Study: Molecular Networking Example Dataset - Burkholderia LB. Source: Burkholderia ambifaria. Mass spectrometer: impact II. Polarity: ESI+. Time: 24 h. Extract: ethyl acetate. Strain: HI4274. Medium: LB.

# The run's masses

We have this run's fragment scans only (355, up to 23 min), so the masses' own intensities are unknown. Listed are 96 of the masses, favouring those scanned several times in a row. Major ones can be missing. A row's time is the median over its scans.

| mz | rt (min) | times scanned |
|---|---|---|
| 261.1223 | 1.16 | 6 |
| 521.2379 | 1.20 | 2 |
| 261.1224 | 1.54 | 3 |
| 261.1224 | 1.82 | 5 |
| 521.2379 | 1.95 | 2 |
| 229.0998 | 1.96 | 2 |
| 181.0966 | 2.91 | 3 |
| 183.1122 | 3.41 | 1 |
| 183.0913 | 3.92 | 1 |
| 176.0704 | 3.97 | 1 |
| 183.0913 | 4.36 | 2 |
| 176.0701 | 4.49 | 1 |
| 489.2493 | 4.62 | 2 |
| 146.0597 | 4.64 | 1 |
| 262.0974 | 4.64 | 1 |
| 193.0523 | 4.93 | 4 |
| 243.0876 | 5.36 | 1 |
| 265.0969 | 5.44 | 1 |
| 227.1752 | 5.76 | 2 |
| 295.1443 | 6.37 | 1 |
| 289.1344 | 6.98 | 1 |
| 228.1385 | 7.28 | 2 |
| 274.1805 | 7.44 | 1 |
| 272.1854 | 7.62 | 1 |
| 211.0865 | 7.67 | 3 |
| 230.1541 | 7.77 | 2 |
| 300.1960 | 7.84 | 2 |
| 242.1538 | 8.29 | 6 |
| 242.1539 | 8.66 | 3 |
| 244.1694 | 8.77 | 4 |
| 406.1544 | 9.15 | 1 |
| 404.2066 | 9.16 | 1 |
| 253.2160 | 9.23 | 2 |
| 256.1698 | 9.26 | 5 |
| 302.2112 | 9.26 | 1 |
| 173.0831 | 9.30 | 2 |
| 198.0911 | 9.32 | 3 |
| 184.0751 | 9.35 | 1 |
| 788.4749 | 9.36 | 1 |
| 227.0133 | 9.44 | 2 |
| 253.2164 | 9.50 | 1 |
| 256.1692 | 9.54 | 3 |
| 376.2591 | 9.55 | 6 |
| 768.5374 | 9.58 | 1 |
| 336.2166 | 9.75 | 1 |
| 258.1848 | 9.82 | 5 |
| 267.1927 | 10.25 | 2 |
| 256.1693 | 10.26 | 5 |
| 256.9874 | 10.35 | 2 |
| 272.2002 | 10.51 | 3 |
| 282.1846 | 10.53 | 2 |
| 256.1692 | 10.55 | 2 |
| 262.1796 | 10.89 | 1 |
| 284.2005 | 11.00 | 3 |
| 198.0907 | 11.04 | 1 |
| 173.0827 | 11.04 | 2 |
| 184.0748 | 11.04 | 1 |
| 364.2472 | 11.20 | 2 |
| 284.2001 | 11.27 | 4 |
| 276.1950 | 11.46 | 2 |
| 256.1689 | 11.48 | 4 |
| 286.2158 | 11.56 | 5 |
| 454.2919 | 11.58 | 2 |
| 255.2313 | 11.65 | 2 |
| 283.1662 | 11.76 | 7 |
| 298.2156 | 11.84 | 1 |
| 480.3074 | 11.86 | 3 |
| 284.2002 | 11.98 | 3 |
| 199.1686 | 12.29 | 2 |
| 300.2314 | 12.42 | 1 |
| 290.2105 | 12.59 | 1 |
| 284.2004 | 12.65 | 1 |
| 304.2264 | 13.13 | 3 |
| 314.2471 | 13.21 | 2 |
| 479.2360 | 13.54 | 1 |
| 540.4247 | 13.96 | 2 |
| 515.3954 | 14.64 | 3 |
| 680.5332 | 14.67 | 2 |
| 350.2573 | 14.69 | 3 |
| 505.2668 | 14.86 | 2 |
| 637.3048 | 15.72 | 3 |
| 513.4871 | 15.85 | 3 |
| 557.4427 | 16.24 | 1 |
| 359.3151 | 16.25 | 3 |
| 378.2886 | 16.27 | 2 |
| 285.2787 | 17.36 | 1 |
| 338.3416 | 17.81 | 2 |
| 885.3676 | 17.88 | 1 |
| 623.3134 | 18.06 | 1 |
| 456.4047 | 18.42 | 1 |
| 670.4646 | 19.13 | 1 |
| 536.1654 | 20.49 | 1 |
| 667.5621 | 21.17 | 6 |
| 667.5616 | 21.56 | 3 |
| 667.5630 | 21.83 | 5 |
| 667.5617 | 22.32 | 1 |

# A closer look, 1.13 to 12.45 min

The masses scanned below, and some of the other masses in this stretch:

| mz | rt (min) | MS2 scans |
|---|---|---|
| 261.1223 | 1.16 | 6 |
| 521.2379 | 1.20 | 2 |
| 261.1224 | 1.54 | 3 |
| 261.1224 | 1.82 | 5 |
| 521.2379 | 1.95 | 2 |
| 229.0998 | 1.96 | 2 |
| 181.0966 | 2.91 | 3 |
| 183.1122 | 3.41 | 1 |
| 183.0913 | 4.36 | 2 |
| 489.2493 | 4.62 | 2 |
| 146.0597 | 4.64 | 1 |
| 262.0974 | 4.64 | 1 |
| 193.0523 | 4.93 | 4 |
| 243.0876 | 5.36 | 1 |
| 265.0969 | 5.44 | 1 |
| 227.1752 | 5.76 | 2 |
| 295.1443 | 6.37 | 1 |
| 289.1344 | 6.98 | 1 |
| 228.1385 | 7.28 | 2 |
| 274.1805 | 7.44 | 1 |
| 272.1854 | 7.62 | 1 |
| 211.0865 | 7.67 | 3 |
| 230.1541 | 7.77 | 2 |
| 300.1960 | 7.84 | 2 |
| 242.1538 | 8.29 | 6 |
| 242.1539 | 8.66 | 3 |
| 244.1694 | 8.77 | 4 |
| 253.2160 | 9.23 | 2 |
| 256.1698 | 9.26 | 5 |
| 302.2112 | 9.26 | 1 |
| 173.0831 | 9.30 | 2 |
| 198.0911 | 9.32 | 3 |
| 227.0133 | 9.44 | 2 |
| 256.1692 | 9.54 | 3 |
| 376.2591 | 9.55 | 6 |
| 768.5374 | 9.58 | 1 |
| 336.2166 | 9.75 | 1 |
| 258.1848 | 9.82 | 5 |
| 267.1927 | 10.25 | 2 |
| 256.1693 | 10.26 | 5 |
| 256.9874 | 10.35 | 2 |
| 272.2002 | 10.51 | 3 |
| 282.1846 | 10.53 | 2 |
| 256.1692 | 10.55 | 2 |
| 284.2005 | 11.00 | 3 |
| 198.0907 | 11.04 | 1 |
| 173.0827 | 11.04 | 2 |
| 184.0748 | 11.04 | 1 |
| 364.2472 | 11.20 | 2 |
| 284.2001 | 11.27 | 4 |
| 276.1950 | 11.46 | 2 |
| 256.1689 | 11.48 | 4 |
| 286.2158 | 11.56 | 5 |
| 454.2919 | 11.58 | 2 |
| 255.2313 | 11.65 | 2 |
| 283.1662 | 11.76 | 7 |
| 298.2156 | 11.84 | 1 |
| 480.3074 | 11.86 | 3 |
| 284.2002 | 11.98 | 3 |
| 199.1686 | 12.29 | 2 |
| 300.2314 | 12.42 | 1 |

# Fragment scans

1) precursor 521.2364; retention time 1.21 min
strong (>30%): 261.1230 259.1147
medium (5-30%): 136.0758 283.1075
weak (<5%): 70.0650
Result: Tentative composition C28H33N4O6+. Confidence 0.81.
Annotated peaks: 70.0650 C4H8N+; 136.0758 C8H10NO+; 259.1147 C10H17N3O5+•; 261.1230 C14H17N2O3+; 283.1075 C16H15N2O3+

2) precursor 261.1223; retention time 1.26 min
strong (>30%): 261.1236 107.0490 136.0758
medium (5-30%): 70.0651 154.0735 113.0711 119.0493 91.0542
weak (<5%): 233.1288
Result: [M+H]+ of cyclo(tyrosyl-prolyl) (C14H16N2O3); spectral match. O=C1C(Cc2ccc(O)cc2)N=C(O)C2CCCN12.
Annotated peaks: 70.0651 C4H8N+ pyrrolinium (proline/pyrrolidine immonium); 91.0542 C7H7+ benzyl/tropylium; 107.0490 C7H7O+ hydroxybenzyl; 113.0711 C5H9N2O+; 119.0493 C8H7O+; 136.0758 C8H10NO+ tyrosine immonium; 154.0735 C7H10N2O2+•; 233.1288 C13H17N2O2+; 261.1236 precursor

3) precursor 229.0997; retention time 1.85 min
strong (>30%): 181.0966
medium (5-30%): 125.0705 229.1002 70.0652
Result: [M+H]+ of C10H16N2O2S; a weak lead is cyclo(methionylpropyl), CSCCC1NC(=O)C2CCCN2C1=O or something close to it. Confidence 0.60.
Annotated peaks: 70.0652 C4H8N+; 125.0705 C6H9N2O+; 181.0966 C9H13N2O2+; 229.1002 precursor

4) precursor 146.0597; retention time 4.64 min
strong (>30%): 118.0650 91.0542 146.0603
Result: Composition C9H8NO+; not identified further. A better scan would help confirm this. Confidence 0.95.
Annotated peaks: 91.0542 C7H7+; 118.0650 C8H8N+; 146.0603 precursor

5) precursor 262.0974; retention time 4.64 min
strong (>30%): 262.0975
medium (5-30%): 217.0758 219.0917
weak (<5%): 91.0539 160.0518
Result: C16H12N3O+; most likely C16H11N3O as [M+H]+. No structure assigned. A better scan would help confirm this. Confidence 0.86.
Annotated peaks: 91.0539 C7H7+; 217.0758 C15H9N2+; 219.0917 C15H11N2+; 262.0975 precursor

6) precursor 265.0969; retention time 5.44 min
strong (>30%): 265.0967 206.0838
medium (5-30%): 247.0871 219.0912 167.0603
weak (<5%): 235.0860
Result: [M+H]+ of C16H12N2O2, probably Perlolyrine, OCc1ccc(-c2nccc3c2[nH]c2ccccc23)o1. Confidence 0.72.
Annotated peaks: 167.0603 C11H7N2+ from *c1nccc2c1[nH]c1ccccc12; 206.0838 C14H10N2+•; 219.0912 C15H11N2+; 235.0860 C15H11N2O+; 247.0871 C16H11N2O+; 265.0967 precursor
Candidates for C16H12N2O2 [M+H]+, with the chance of each: Perlolyrine, OCc1ccc(-c2nccc3c2[nH]c2ccccc23)o1: 0.72; other: 0.28

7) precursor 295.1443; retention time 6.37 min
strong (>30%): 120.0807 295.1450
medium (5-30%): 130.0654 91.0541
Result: C18H19N2O2+; most likely C18H18N2O2 as [M+H]+. No structure assigned. Confidence 0.71.
Annotated peaks: 91.0541 C7H7+; 120.0807 C8H10N+; 130.0654 C9H8N+; 295.1450 precursor

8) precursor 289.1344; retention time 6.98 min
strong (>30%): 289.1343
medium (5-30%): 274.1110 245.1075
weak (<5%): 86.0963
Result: C19H17N2O+; most likely C19H16N2O as [M+H]+. No structure assigned. A better scan would help confirm this. Confidence 0.80.
Annotated peaks: 245.1075 C17H13N2+; 274.1110 C18H14N2O+•; 289.1343 precursor

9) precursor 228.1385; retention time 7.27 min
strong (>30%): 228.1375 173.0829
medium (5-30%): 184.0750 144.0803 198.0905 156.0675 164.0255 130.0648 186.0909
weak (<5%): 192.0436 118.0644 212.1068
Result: Ranked ion formulas (unconfirmed): C15H18NO+, score 0.95. If right, neutral C15H17NO, [M+H]+. Assuming C15H18NO+: assigned product ions: 198.0905 C13H12NO+, 186.0909 C12H12NO+, 184.0750 C12H10NO+, 144.0803 C10H10N+, 130.0648 C9H8N+. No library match.

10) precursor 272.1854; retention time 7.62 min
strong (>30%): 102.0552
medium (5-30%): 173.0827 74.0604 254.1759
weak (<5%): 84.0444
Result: [M+H]+ of C14H25NO4; a weak lead is 3-hydroxy-C10-homoserine lactone, CCCCCCCC(O)CC(=O)NC1CCOC1=O or something close to it. Confidence 0.64.
Annotated peaks: 74.0604 C3H8NO+; 84.0444 C4H6NO+; 102.0552 C4H8NO2+; 254.1759 C14H24NO3+
Candidates for C14H25NO4 [M+H]+, with the chance of each: 3-hydroxy-C10-homoserine lactone, CCCCCCCC(O)CC(=O)NC1CCOC1=O: 0.46; CC(C)(C)C(C)(C)OCCC(=O)NC1CCOC1=O: 0.04; other: 0.50

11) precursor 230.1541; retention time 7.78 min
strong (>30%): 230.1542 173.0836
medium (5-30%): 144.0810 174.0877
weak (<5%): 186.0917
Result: Tentatively 3-Methyl-2-pentyl-1H-quinolin-4-one, CCCCCc1[nH]c2ccccc2c(=O)c1C (C15H19NO, [M+H]+). Confidence 0.61.
Annotated peaks: 144.0810 C10H10N+; 173.0836 C11H11NO+•; 186.0917 C12H12NO+; 230.1542 precursor
Candidates for C15H19NO [M+H]+, with the chance of each: 3-Methyl-2-pentyl-1H-quinolin-4-one, CCCCCc1[nH]c2ccccc2c(=O)c1C: 0.61; 1-Methyl-2-pentyl-4(1H)-quinolinone, CCCCCc1cc(=O)c2ccccc2n1C: 0.04; 2-methyl-3-pentyl-1H-quinolin-4-one, CCCCCc1c(C)[nH]c2ccccc2c1=O: 0.04; other: 0.31

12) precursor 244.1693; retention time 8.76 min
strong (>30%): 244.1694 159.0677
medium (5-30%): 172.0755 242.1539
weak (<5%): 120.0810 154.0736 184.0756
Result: [M+H]+ of C16H21NO, probably HHQ, CCCCCCCc1cc(=O)c2ccccc2[nH]1. Confidence 0.86.
Annotated peaks: 120.0810 C8H10N+; 159.0677 C10H9NO+•; 172.0755 C11H10NO+ from *CCc1cc(=O)c2ccccc2[nH]1; 244.1694 precursor
Candidates for C16H21NO [M+H]+, with the chance of each: HHQ, CCCCCCCc1cc(=O)c2ccccc2[nH]1: 0.86; 2-(5-methylhexyl)-1H-quinolin-4-one, CC(C)CCCCc1cc(=O)c2ccccc2[nH]1: 0.05; other: 0.09

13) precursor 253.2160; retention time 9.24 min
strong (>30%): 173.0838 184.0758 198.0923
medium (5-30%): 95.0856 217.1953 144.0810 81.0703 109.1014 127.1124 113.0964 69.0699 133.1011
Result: Precursor loses 2 H2O to 217.1953. By mass alone: 127.1124 C8H15O+, 109.1014 C8H13+, 95.0856 C7H11+, 81.0703 C6H9+, 69.0699 C5H9+. Formula: undetermined. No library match.

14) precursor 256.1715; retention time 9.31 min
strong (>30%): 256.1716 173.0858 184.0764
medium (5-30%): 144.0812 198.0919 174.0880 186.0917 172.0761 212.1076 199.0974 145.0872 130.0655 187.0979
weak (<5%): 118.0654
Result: By mass alone: 144.0812 C10H10N+, 130.0655 C9H8N+, 118.0654 C8H8N+. Formula: undetermined. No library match.

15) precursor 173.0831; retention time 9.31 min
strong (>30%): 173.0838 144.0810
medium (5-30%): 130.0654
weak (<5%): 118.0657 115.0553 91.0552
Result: By mass alone: 144.0810 C10H10N+, 130.0654 C9H8N+. Formula: undetermined. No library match.

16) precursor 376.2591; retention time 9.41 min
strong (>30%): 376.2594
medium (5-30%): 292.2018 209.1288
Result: Tentatively CC(C)(C)C(=O)Nc1cc(NC(=O)C(C)(C)C)cc(NC(=O)C(C)(C)C)c1 (C21H33N3O3, [M+H]+). Confidence 0.53.
Annotated peaks: 209.1288 C11H17N2O2+; 292.2018 C16H26N3O2+; 376.2594 precursor
Candidates for C21H33N3O3 [M+H]+, with the chance of each: CC(C)(C)C(=O)Nc1cc(NC(=O)C(C)(C)C)cc(NC(=O)C(C)(C)C)c1: 0.53; N-[3,5-bis(3-methylbutanoylamino)phenyl]-3-methylbutanamide, CC(C)CC(=O)Nc1cc(NC(=O)CC(C)C)cc(NC(=O)CC(C)C)c1: 0.12; other: 0.35

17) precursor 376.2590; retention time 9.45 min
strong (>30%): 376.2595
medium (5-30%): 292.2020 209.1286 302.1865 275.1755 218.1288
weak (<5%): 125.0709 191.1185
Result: Tentatively CC(C)(C)C(=O)Nc1cc(NC(=O)C(C)(C)C)cc(NC(=O)C(C)(C)C)c1 (C21H33N3O3, [M+H]+). Confidence 0.69.
Annotated peaks: 125.0709 C6H9N2O+; 191.1185 C11H15N2O+; 209.1286 C11H17N2O2+; 218.1288 C12H16N3O+; 275.1755 C16H23N2O2+; 292.2020 C16H26N3O2+; 302.1865 C17H24N3O2+; 376.2595 precursor
Candidates for C21H33N3O3 [M+H]+, with the chance of each: CC(C)(C)C(=O)Nc1cc(NC(=O)C(C)(C)C)cc(NC(=O)C(C)(C)C)c1: 0.69; other: 0.31

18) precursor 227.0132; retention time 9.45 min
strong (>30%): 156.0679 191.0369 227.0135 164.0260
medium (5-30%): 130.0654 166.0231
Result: C10H9Cl2N2+; most likely C10H8Cl2N2 as [M+H]+. No structure assigned. Confidence 0.98.
Annotated peaks: 130.0654 C9H8N+; 164.0260 C9H7ClN+; 191.0369 C10H8ClN2+; 227.0135 precursor
Candidates for C10H8Cl2N2 [M+H]+, with the chance of each: aminopyrrolnitrin, Nc1c(Cl)cccc1-c1c[nH]cc1Cl: 0.41; 1-[4-chloro-2-(chloromethyl)phenyl]imidazole, ClCc1cc(Cl)ccc1-n1ccnc1: 0.05; other: 0.54

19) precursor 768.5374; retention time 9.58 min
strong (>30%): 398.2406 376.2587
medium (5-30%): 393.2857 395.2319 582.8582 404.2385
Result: Elutes with scan 16, and together they fit one molecule, C21H33N3O3, as [M+H]+ there and [2M+NH4]+ here. That would make the ion C42H70N7O6+.
Annotated peaks: 376.2587 C21H34N3O3+; 393.2857 C21H37N4O3+; 395.2319 C24H31N2O3+

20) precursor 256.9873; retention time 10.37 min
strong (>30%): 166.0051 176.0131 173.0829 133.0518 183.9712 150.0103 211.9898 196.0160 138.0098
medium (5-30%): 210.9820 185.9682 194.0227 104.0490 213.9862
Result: Tentative composition C10H7Cl2N2O2+. Confidence 0.72.
Annotated peaks: 104.0490 C7H6N+; 133.0518 C8H7NO+•; 138.0098 C7H5ClN+; 150.0103 C8H5ClN+; 166.0051 C8H5ClNO+; 176.0131 C9H5ClN2+•; 183.9712 C8H4Cl2N+; 194.0227 C9H7ClN2O+•; 196.0160 C9H7ClNO2+; 210.9820 C9H5Cl2N2+; 211.9898 C9H6Cl2N2+•

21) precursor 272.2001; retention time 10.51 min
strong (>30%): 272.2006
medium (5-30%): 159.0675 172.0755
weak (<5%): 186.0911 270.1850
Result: Tentatively 2-Nonylquinolin-4(1h)-One, CCCCCCCCCc1cc(=O)c2ccccc2[nH]1 (C18H25NO, [M+H]+). Confidence 0.62.
Annotated peaks: 159.0675 C10H9NO+•; 172.0755 C11H10NO+; 186.0911 C12H12NO+; 272.2006 precursor
Candidates for C18H25NO [M+H]+, with the chance of each: 2-Nonylquinolin-4(1h)-One, CCCCCCCCCc1cc(=O)c2ccccc2[nH]1: 0.62; 3-methyl-2-octyl-1H-quinolin-4-one, CCCCCCCCc1[nH]c2ccccc2c(=O)c1C: 0.04; other: 0.34

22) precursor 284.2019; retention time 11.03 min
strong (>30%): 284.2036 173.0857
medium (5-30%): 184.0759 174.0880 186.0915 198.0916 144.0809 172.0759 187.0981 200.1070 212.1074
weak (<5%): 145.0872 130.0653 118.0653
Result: By mass alone: 144.0809 C10H10N+, 130.0653 C9H8N+. Formula: undetermined. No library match.

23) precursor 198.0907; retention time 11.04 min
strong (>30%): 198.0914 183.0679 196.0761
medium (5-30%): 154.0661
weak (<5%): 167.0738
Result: C13H12NO+; most likely C13H11NO as [M+H]+. No structure assigned. Confidence 0.86.
Annotated peaks: 154.0661 C11H8N+; 167.0738 C12H9N+•; 183.0679 C12H9NO+•; 198.0914 precursor

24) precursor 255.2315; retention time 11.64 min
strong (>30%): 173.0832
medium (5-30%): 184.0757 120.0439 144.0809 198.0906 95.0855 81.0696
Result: By mass alone: 95.0855 C7H11+, 81.0696 C6H9+. Formula: undetermined. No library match.

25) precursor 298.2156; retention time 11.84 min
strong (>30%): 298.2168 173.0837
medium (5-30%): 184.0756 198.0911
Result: C20H28NO+; most likely C20H27NO as [M+H]+. No structure assigned. Confidence 0.77.
Annotated peaks: 173.0837 C11H11NO+•; 184.0756 C12H10NO+; 198.0911 C13H12NO+; 298.2168 precursor

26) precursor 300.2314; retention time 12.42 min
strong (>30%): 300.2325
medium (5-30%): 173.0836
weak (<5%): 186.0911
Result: C20H30NO+; most likely C20H29NO as [M+H]+. No structure assigned. Confidence 0.99.
Annotated peaks: 173.0836 C11H11NO+•; 186.0911 C12H12NO+; 300.2325 precursor
Candidates for C20H29NO [M+H]+, with the chance of each: 1-methyl-2-n-decylquinolin-4(1h)-one, CCCCCCCCCCc1cc(=O)c2ccccc2n1C: 0.14; other: 0.86

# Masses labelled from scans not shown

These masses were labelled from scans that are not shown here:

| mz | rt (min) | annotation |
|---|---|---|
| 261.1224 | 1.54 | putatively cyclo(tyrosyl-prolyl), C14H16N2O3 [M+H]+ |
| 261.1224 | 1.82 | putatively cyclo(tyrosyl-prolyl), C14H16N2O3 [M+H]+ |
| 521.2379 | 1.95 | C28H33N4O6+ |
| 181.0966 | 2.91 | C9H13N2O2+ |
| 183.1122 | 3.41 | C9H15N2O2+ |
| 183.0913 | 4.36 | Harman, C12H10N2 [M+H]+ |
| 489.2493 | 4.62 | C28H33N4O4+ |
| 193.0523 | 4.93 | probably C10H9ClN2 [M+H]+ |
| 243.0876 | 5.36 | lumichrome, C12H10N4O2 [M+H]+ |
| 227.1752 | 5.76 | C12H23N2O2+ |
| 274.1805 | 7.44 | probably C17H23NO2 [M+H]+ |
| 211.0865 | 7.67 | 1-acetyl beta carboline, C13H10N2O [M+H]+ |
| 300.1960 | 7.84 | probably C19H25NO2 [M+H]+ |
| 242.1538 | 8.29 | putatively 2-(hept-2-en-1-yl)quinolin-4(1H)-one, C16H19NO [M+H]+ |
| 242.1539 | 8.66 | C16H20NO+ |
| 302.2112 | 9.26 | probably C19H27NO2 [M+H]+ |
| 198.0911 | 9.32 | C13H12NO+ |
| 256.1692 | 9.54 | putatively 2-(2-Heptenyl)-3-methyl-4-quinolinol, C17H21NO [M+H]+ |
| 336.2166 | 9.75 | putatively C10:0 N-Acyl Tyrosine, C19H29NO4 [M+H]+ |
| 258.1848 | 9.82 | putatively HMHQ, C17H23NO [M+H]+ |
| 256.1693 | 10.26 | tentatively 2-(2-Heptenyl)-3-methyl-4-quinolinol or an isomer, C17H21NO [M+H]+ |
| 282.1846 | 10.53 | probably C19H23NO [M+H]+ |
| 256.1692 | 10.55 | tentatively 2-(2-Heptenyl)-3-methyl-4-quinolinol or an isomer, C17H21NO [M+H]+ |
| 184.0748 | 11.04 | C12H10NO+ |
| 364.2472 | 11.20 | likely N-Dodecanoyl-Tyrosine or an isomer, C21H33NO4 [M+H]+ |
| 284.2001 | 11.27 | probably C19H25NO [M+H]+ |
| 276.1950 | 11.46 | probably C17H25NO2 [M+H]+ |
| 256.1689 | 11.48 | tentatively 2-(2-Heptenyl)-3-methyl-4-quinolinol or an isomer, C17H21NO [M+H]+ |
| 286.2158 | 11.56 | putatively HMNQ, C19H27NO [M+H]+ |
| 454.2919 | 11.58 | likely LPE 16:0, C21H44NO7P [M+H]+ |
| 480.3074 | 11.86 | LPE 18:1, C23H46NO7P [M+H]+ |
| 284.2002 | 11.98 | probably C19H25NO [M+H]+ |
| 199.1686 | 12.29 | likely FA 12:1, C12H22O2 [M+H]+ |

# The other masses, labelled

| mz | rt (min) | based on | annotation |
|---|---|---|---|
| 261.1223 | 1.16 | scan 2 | putatively cyclo(tyrosyl-prolyl), C14H16N2O3 [M+H]+ |
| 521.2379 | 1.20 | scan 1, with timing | probably [2M+H]+ of the molecule that gives 261.1223 (putatively cyclo(tyrosyl-prolyl)) |
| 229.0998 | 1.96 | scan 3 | tentatively cyclo(methionylpropyl) or an isomer, C10H16N2O2S [M+H]+ |
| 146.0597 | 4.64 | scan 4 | probably C9H8NO+ |
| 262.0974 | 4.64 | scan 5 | probably C16H11N3O [M+H]+ |
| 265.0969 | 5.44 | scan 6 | likely Perlolyrine, C16H12N2O2 [M+H]+ |
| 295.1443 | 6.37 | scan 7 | probably C18H18N2O2 [M+H]+ |
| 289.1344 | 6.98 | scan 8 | probably C19H16N2O [M+H]+ |
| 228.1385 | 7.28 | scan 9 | no label |
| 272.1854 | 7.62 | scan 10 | tentatively 3-hydroxy-C10-homoserine lactone or an isomer, C14H25NO4 [M+H]+ |
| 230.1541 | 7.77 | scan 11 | tentatively 3-Methyl-2-pentyl-1H-quinolin-4-one, C15H19NO [M+H]+ |
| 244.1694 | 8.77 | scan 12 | likely HHQ, C16H21NO [M+H]+ |
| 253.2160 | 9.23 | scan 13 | no label |
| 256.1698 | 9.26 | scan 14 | no label |
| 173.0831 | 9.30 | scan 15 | no label |
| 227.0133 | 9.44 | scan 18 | probably C10H8Cl2N2 [M+H]+ |
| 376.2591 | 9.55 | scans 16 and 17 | tentatively CC(C)(C)C(=O)Nc1cc(NC(=O)C(C)(C)C)cc(NC(=O)C(C)(C)C)c1, C21H33N3O3 [M+H]+, usually a lab contaminant |
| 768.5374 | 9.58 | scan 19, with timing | probably [2M+NH4]+ of the molecule that gives 376.2591 (C21H33N3O3), usually a lab contaminant |
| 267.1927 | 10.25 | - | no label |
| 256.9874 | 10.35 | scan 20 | tentatively C10H7Cl2N2O2+ |
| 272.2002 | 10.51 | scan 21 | tentatively 2-Nonylquinolin-4(1h)-One, C18H25NO [M+H]+ |
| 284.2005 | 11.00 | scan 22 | no label |
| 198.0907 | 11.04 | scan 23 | probably C13H11NO [M+H]+ |
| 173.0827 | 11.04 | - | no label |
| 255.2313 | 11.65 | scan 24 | no label |
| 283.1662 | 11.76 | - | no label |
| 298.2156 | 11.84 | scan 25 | probably C20H27NO [M+H]+ |
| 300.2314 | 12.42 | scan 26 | probably C20H29NO [M+H]+ |

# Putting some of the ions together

- At 1.16 min, 2 masses probably come from one molecule, putatively cyclo(tyrosyl-prolyl) (C14H16N2O3): 261.1223 [M+H]+ and 521.2379 [2M+H]+.
- At 9.55 min, 2 masses probably come from one molecule, tentatively CC(C)(C)C(=O)Nc1cc(NC(=O)C(C)(C)C)cc(NC(=O)C(C)(C)C)c1 (C21H33N3O3), usually a lab contaminant: 376.2591 [M+H]+ and 768.5374 [2M+NH4]+.